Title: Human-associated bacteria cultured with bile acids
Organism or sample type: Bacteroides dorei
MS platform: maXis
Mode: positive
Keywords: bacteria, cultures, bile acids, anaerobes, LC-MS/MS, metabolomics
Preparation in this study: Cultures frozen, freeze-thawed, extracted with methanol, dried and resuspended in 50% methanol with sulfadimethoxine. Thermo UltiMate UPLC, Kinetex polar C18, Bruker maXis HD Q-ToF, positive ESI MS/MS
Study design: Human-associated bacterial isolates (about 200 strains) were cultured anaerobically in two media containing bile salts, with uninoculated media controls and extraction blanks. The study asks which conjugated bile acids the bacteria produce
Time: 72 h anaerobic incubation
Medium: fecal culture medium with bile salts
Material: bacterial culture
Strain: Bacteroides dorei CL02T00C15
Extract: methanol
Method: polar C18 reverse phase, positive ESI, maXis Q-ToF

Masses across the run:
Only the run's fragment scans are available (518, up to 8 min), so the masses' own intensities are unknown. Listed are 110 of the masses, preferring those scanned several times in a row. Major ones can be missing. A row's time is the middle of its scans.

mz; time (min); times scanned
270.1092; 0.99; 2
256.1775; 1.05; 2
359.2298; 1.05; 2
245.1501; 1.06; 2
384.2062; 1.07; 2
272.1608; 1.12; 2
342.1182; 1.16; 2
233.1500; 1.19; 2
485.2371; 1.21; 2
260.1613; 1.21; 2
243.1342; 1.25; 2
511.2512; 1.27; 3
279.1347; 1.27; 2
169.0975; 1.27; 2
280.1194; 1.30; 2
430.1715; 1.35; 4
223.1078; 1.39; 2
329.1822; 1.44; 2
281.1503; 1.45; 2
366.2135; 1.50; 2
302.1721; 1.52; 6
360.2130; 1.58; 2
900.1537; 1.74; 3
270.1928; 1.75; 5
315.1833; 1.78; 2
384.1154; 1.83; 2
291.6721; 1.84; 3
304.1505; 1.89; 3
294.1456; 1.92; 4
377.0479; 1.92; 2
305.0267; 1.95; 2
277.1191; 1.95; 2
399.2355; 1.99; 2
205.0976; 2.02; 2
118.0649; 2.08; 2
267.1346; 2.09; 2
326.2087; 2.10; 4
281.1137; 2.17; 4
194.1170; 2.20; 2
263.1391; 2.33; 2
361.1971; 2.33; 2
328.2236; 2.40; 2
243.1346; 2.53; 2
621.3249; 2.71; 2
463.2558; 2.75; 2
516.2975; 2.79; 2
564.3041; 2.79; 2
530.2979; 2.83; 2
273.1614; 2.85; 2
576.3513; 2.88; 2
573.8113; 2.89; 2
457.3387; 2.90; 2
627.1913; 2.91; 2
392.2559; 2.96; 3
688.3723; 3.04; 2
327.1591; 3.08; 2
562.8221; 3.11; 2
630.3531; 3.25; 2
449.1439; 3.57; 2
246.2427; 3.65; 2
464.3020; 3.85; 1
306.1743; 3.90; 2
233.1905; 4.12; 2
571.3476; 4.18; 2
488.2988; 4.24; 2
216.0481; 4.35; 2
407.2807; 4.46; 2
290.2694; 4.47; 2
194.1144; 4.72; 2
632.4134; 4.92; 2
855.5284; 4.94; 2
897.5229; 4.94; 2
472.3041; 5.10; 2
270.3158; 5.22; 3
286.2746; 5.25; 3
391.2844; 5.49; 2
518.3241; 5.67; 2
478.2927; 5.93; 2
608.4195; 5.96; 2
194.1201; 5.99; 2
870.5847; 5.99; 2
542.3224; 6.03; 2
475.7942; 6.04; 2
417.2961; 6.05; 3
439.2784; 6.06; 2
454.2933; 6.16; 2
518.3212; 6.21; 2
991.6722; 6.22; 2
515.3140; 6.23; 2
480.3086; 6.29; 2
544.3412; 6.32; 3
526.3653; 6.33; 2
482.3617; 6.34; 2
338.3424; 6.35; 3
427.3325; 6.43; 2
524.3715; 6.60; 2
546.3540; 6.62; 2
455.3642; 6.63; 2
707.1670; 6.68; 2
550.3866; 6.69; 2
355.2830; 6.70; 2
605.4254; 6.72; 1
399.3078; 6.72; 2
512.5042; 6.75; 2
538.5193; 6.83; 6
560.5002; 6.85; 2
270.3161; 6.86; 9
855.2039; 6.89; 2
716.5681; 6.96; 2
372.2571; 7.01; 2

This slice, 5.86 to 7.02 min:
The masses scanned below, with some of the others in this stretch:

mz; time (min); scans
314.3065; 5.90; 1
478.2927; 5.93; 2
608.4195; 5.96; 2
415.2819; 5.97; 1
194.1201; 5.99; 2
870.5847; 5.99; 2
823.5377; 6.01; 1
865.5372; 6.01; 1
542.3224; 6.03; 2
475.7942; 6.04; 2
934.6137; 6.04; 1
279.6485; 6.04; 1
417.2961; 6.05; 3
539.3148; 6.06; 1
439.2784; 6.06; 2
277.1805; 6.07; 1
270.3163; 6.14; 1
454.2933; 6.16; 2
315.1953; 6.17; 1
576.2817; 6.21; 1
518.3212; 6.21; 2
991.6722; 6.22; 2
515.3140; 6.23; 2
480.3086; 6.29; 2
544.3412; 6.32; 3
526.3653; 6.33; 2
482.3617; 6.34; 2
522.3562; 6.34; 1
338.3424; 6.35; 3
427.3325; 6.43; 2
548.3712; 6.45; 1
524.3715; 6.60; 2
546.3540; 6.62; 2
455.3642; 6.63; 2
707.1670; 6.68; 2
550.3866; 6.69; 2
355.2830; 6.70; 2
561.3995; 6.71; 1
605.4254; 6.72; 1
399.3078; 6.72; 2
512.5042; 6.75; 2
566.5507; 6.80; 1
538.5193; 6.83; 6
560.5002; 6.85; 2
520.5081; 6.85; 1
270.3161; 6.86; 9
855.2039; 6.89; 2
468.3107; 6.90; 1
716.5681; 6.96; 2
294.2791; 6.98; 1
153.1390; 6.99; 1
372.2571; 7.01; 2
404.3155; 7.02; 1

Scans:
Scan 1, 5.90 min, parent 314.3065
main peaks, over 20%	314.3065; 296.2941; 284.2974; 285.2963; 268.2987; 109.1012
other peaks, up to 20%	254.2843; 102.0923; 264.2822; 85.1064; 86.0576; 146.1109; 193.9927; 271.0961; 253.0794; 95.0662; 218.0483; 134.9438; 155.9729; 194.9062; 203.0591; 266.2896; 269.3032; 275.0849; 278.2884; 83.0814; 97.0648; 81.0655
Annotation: C19H40NO2+; most likely C19H39NO2 as [M+H]+. No structure assigned.

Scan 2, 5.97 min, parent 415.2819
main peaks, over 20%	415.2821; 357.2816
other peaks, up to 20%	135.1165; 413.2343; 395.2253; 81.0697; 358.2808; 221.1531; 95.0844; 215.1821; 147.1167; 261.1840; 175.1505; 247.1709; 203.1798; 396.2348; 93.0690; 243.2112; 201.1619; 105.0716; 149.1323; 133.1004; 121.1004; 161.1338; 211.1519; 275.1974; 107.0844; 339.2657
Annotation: Composition C24H40NaO4+; not identified further.

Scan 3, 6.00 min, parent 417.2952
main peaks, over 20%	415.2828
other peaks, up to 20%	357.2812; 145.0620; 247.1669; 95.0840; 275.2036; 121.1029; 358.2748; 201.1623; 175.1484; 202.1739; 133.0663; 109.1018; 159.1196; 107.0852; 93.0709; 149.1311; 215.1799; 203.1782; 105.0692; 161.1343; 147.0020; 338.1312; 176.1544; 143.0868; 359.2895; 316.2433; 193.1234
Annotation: Best ion formula, uncertain: C21H41N2O6+. This scan alone may not settle the call.

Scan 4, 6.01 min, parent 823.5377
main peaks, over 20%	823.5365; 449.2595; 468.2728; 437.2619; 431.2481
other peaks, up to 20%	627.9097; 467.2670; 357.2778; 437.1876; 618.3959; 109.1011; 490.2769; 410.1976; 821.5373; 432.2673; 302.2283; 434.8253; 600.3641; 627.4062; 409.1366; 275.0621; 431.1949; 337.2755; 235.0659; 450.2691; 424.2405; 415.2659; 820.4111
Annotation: Small ions: 109.1011 C8H13+.

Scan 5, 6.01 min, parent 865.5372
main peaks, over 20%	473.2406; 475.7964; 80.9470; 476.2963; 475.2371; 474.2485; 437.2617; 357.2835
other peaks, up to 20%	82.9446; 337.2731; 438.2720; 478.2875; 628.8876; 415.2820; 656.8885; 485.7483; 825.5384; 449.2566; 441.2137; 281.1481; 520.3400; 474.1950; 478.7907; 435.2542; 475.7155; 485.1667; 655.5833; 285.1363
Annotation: Unassigned.

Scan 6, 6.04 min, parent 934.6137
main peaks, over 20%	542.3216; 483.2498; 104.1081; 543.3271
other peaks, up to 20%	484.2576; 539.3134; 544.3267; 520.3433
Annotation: Best ion formula, uncertain: C50H90NNaO11P+. Another ion of the same compound would help confirm this. Confidence 0.72.

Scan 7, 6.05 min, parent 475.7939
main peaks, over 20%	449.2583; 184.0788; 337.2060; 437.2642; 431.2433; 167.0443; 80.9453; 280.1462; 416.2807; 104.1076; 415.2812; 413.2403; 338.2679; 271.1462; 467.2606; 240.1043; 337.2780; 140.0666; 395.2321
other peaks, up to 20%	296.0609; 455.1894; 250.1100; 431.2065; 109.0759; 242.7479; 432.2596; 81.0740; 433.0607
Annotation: Small ions: 109.0759 C6H9N2+, 104.1076 C5H14NO+. Commonly read as 104.1076 (choline), though other structures fit.

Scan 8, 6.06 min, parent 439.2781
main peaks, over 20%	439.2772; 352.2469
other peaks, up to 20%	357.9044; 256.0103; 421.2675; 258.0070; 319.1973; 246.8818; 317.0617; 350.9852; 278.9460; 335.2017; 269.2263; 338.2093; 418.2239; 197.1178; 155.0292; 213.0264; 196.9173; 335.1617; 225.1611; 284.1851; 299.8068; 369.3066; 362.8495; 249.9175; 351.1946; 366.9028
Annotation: Best ion formula, uncertain: C21H40N2NaO6+. This scan alone may not settle the call.

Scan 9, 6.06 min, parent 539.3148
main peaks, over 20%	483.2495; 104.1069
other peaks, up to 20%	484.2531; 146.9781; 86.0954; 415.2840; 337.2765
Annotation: Precursor loses C4H8 to 483.2495. Small ions: 104.1069 C5H14NO+, 86.0954 C5H12N+. Commonly read as 104.1069 (choline), though other structures fit.

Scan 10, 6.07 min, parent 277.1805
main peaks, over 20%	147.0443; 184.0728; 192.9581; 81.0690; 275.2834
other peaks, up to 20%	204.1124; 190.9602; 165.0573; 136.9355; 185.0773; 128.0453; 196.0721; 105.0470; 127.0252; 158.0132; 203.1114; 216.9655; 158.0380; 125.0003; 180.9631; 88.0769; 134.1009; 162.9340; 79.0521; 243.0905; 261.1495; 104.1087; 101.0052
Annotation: Small ions: 81.0690 C6H9+.

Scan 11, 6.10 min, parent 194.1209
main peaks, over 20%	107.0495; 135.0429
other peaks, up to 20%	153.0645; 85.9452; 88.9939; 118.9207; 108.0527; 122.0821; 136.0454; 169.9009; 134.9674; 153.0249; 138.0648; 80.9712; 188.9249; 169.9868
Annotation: No annotation.

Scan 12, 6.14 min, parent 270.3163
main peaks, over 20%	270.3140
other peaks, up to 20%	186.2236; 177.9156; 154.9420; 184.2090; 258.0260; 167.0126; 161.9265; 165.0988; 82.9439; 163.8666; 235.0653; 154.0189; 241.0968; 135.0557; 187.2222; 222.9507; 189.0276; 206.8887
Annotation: Composition C18H40N+; not identified further. This scan alone may not settle the call.

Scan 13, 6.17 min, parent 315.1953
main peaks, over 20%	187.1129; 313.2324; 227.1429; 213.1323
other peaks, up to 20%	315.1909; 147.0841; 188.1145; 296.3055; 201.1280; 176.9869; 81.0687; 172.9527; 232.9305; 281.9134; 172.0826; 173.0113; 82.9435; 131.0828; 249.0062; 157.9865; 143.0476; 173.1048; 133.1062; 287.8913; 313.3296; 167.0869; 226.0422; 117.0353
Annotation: Composition C20H27O3+; not identified further. Some main peaks are unassigned, so the spectrum may be mixed.

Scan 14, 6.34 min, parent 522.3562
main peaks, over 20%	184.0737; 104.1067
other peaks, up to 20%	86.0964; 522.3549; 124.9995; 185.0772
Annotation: lysophosphatidylcholine; LPC 18:1; C26H52NO7P; [M+H]+. The chain is known only by its carbons and double bonds.
Peak formulas, by exact mass:
522.3549: C26H53NO7P+ (precursor)
184.0737: C5H15NO4P+
124.9995: C2H6O4P+
104.1067: C5H14NO+
86.0964: C5H12N+

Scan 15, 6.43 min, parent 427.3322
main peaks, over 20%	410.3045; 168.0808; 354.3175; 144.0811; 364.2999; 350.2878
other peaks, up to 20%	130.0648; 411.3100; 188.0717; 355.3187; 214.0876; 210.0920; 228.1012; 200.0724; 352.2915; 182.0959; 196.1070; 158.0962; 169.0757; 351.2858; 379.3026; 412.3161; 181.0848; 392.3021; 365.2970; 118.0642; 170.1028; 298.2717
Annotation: Composition C27H43N2O2+; not identified further. Confidence 0.95.
Peak formulas, by exact mass:
410.3045: C27H40NO2+ loss of NH3
365.2970: C25H37N2+ loss of C2H6O2
364.2999: C26H38N+ loss of CH5NO2
354.3175: C25H40N+ loss of C2H3NO2
228.1012: C14H14NO2+ loss of C13H29N
210.0920: C14H12NO+
182.0959: C13H12N+
169.0757: C11H9N2+
168.0808: C12H10N+
158.0962: C11H12N+
144.0811: C10H10N+
130.0648: C9H8N+
118.0642: C8H8N+

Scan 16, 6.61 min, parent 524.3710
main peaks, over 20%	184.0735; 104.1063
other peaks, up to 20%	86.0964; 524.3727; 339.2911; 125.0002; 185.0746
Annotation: Lipid: LPC 18:0 (C26H54NO7P, [M+H]+). The spectrum gives chain length, not branching or attachment site.
Peak formulas, by exact mass:
524.3727: C26H55NO7P+ (precursor)
184.0735: C5H15NO4P+
125.0002: C2H6O4P+
104.1063: C5H14NO+
86.0964: C5H12N+

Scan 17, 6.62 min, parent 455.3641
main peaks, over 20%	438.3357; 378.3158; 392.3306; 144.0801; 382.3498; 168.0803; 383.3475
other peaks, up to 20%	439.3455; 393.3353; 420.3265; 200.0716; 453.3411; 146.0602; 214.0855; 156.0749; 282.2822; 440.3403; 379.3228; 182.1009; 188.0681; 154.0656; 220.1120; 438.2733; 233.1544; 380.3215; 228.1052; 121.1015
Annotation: C29H47N2O2+; most likely C29H46N2O2 as [M+H]+. No structure assigned. Confidence 0.93.
Candidates for C29H46N2O2 [M+H]+, with the chance of each:
CCCCCCCCCCCCCCCCCC1NC(C(=O)O)Cc2c1[nH]c1ccccc21 (in silico): 20%
other: 80%
Peak formulas, by exact mass:
439.3455: C29H45NO2+•
438.3357: C29H44NO2+ loss of NH3
420.3265: C29H42NO+ loss of H2O + NH3
392.3306: C28H42N+ loss of CH5NO2
378.3158: C27H40N+ loss of C2H7NO2
233.1544: C15H21O2+
220.1120: C16H14N+
214.0855: C13H12NO2+
200.0716: C12H10NO2+
168.0803: C12H10N+
154.0656: C11H8N+
146.0602: C9H8NO+
144.0801: C10H10N+
121.1015: C9H13+

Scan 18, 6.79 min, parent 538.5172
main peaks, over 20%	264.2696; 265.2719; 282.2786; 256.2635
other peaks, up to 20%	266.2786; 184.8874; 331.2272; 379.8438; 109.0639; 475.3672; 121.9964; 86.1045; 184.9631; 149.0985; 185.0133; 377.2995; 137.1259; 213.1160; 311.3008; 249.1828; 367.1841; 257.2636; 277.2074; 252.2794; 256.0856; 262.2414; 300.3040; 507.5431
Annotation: Fragments are those of a ceramide. Mass fits Cer 18:1;O2/16:0, C34H67NO3, as [M+H]+. Double-bond positions are not determined.
Peak formulas, by exact mass:
282.2786: C18H36NO+
264.2696: C18H34N+
256.2635: C16H34NO+
109.0639: C7H9O+

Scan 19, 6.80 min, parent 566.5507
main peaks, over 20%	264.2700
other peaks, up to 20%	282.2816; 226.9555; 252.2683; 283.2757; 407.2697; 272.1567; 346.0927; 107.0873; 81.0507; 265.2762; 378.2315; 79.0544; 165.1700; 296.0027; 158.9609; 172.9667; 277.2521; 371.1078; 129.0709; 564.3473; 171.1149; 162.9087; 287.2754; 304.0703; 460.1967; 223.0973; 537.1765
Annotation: [M+H]+ of Cer 18:1;O2/18:0, C36H71NO3 (rule-based lipid annotation).
Peak formulas, by exact mass:
277.2521: C19H33O+
264.2700: C18H34N+
252.2683: C17H34N+
79.0544: C6H7+

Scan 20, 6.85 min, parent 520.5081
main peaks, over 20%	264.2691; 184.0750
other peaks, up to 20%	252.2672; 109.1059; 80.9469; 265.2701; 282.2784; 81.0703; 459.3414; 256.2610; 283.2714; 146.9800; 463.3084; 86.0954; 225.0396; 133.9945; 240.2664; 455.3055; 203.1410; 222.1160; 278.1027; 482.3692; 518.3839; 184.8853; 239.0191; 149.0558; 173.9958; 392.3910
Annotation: Fragments are those of a ceramide. Mass fits Cer 18:1;O2/16:0, C34H67NO3, as [M+H-H2O]+.
Peak formulas, by exact mass:
282.2784: C18H36NO+
264.2691: C18H34N+
252.2672: C17H34N+
81.0703: C6H9+

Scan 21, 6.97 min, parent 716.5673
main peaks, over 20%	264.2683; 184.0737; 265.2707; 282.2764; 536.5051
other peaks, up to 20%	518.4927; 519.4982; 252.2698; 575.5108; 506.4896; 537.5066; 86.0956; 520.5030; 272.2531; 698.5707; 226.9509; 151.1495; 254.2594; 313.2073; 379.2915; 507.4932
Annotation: C40H77NO9, [M+H]+: HexCer 34:1;O3 or an isomer (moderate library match). Sum composition; the individual chains are not resolved. Belongs to hexosylceramide.
Peak formulas, by exact mass:
506.4896: C33H64NO2+
264.2683: C18H34N+
252.2698: C17H34N+

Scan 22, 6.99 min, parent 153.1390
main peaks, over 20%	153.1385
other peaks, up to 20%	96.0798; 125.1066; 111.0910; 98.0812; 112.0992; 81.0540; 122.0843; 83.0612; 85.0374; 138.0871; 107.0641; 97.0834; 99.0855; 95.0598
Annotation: Composition C9H17N2+; not identified further. Confidence 1.00. Likely class: Azepanes.
Peak formulas, by exact mass:
153.1385: C9H17N2+ (precursor)
125.1066: C7H13N2+ loss of C2H4
111.0910: C6H11N2+ loss of C3H6
96.0798: C6H10N+ loss of C3H7N
95.0598: C5H7N2+ loss of C4H10
83.0612: C4H7N2+ loss of C5H10

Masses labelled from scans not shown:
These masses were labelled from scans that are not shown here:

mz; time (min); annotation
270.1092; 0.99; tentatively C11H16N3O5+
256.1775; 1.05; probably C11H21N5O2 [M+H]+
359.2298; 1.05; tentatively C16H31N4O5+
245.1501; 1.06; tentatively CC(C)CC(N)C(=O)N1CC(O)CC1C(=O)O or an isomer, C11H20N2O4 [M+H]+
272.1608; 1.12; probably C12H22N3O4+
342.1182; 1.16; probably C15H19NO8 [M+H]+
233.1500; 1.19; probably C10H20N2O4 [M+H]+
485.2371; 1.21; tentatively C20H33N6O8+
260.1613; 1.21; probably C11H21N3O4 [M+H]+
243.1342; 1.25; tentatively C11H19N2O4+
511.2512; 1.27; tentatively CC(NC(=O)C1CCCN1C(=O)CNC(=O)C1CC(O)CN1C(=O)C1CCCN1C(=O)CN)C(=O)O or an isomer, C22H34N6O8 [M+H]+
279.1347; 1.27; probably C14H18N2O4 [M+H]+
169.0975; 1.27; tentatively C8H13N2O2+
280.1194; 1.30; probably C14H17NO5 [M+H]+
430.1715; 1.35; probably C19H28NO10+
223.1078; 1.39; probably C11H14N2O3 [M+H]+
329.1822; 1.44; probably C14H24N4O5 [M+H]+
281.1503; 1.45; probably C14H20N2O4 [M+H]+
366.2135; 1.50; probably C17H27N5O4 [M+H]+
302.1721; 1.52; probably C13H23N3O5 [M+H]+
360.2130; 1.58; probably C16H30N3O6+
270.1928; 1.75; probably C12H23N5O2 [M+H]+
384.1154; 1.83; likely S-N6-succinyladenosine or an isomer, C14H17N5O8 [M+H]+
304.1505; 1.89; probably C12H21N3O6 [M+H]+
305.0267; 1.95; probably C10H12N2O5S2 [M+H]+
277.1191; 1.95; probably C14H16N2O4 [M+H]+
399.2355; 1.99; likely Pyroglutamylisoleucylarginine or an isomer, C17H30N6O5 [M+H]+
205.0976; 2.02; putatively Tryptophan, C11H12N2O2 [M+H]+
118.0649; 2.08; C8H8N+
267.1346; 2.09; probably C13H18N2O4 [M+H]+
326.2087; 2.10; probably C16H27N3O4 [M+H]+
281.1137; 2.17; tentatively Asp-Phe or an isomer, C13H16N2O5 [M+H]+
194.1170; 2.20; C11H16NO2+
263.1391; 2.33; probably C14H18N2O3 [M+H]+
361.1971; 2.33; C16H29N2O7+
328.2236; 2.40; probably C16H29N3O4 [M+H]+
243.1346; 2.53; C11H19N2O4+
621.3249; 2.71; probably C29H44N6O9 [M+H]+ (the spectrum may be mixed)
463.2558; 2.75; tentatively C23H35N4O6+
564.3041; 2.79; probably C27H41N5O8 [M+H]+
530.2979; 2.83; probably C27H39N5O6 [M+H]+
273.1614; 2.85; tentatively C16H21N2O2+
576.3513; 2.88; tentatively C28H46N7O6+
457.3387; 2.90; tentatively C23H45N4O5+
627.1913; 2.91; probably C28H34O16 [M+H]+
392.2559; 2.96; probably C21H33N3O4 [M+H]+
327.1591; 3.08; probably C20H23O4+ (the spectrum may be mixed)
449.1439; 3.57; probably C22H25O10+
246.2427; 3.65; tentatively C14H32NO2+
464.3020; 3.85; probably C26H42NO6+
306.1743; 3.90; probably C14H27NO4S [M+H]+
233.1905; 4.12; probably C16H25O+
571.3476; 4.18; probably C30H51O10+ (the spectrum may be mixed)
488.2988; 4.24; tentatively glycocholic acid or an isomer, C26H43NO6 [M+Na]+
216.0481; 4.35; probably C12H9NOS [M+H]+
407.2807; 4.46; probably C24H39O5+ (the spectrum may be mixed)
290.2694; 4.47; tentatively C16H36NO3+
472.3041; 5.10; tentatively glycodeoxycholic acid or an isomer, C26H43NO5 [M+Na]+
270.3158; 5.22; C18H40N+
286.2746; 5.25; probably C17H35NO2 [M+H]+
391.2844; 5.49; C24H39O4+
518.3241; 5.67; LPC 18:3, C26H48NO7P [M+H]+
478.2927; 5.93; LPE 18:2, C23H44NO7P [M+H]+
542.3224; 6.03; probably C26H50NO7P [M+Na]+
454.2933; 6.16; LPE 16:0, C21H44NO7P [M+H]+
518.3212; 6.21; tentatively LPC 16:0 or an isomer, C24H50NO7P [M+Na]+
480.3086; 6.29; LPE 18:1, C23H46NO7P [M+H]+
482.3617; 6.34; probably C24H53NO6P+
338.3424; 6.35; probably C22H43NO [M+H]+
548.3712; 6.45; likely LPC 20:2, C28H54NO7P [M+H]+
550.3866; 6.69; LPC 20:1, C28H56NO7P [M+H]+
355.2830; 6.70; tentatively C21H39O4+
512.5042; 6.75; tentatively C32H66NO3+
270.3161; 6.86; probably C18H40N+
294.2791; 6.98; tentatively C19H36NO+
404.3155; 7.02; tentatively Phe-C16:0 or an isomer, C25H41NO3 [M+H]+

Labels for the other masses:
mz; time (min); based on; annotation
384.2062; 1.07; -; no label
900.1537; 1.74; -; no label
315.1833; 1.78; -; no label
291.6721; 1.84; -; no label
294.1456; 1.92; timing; probably [M+NH4]+ of the molecule that gives 277.1191 (C14H16N2O4)
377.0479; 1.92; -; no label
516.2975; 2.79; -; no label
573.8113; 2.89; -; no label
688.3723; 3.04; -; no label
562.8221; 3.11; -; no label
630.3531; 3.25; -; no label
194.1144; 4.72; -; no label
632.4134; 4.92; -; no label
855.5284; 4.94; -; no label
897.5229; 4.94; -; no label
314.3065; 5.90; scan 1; probably C19H39NO2 [M+H]+
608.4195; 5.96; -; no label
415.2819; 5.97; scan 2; probably C24H40NaO4+
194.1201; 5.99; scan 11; no label
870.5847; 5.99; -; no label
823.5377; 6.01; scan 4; no label
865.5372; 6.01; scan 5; no label
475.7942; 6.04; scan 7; no label
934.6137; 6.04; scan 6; tentatively C50H90NNaO11P+
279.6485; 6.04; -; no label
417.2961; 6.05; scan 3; tentatively C21H41N2O6+
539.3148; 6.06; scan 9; no label
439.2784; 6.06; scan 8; tentatively C21H40N2NaO6+
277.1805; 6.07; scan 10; no label
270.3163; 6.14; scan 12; probably C18H40N+
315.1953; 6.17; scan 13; probably C20H27O3+ (the spectrum may be mixed)
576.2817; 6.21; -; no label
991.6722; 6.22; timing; probably [2M+H]+ of the molecule that gives 518.3212 (tentatively LPC 16:0 or an isomer)
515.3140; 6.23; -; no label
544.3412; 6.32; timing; probably [M+Na]+ of the molecule that gives 522.3562 (LPC 18:1)
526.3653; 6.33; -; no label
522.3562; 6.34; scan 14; LPC 18:1, C26H52NO7P [M+H]+
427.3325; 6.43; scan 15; C27H43N2O2+
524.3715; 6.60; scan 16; LPC 18:0, C26H54NO7P [M+H]+
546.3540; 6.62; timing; probably [M+Na]+ of the molecule that gives 524.3715 (LPC 18:0)
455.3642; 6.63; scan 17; probably C29H46N2O2 [M+H]+
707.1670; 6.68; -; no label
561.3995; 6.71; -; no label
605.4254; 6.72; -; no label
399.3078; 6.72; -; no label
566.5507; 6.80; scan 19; Cer 18:1;O2/18:0, C36H71NO3 [M+H]+
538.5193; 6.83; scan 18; Cer 18:1;O2/16:0, C34H67NO3 [M+H]+
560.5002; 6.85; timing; probably [M+Na]+ of the molecule that gives 538.5193 (Cer 18:1;O2/16:0)
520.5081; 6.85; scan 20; Cer 18:1;O2/16:0, C34H67NO3 [M+H-H2O]+
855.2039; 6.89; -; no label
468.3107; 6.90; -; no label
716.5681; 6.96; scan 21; tentatively HexCer 34:1;O3 or an isomer, C40H77NO9 [M+H]+
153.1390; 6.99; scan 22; C9H17N2+
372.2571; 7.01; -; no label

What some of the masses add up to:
- At 1.95 min, 2 masses probably come from one molecule, C14H16N2O4: 277.1191 [M+H]+ and 294.1456 [M+NH4]+.
- At 6.21 min, 2 masses probably come from one molecule, tentatively LPC 16:0 or an isomer (C24H50NO7P): 518.3212 [M+Na]+ and 991.6722 [2M+H]+.
- At 6.34 min, 2 masses probably come from one molecule, LPC 18:1 (C26H52NO7P): 522.3562 [M+H]+ and 544.3412 [M+Na]+.
- At 6.60 min, 2 masses probably come from one molecule, LPC 18:0 (C26H54NO7P): 524.3715 [M+H]+ and 546.3540 [M+Na]+.
- At 6.83 min, 2 masses probably come from one molecule, Cer 18:1;O2/16:0 (C34H67NO3): 538.5193 [M+H]+ and 560.5002 [M+Na]+.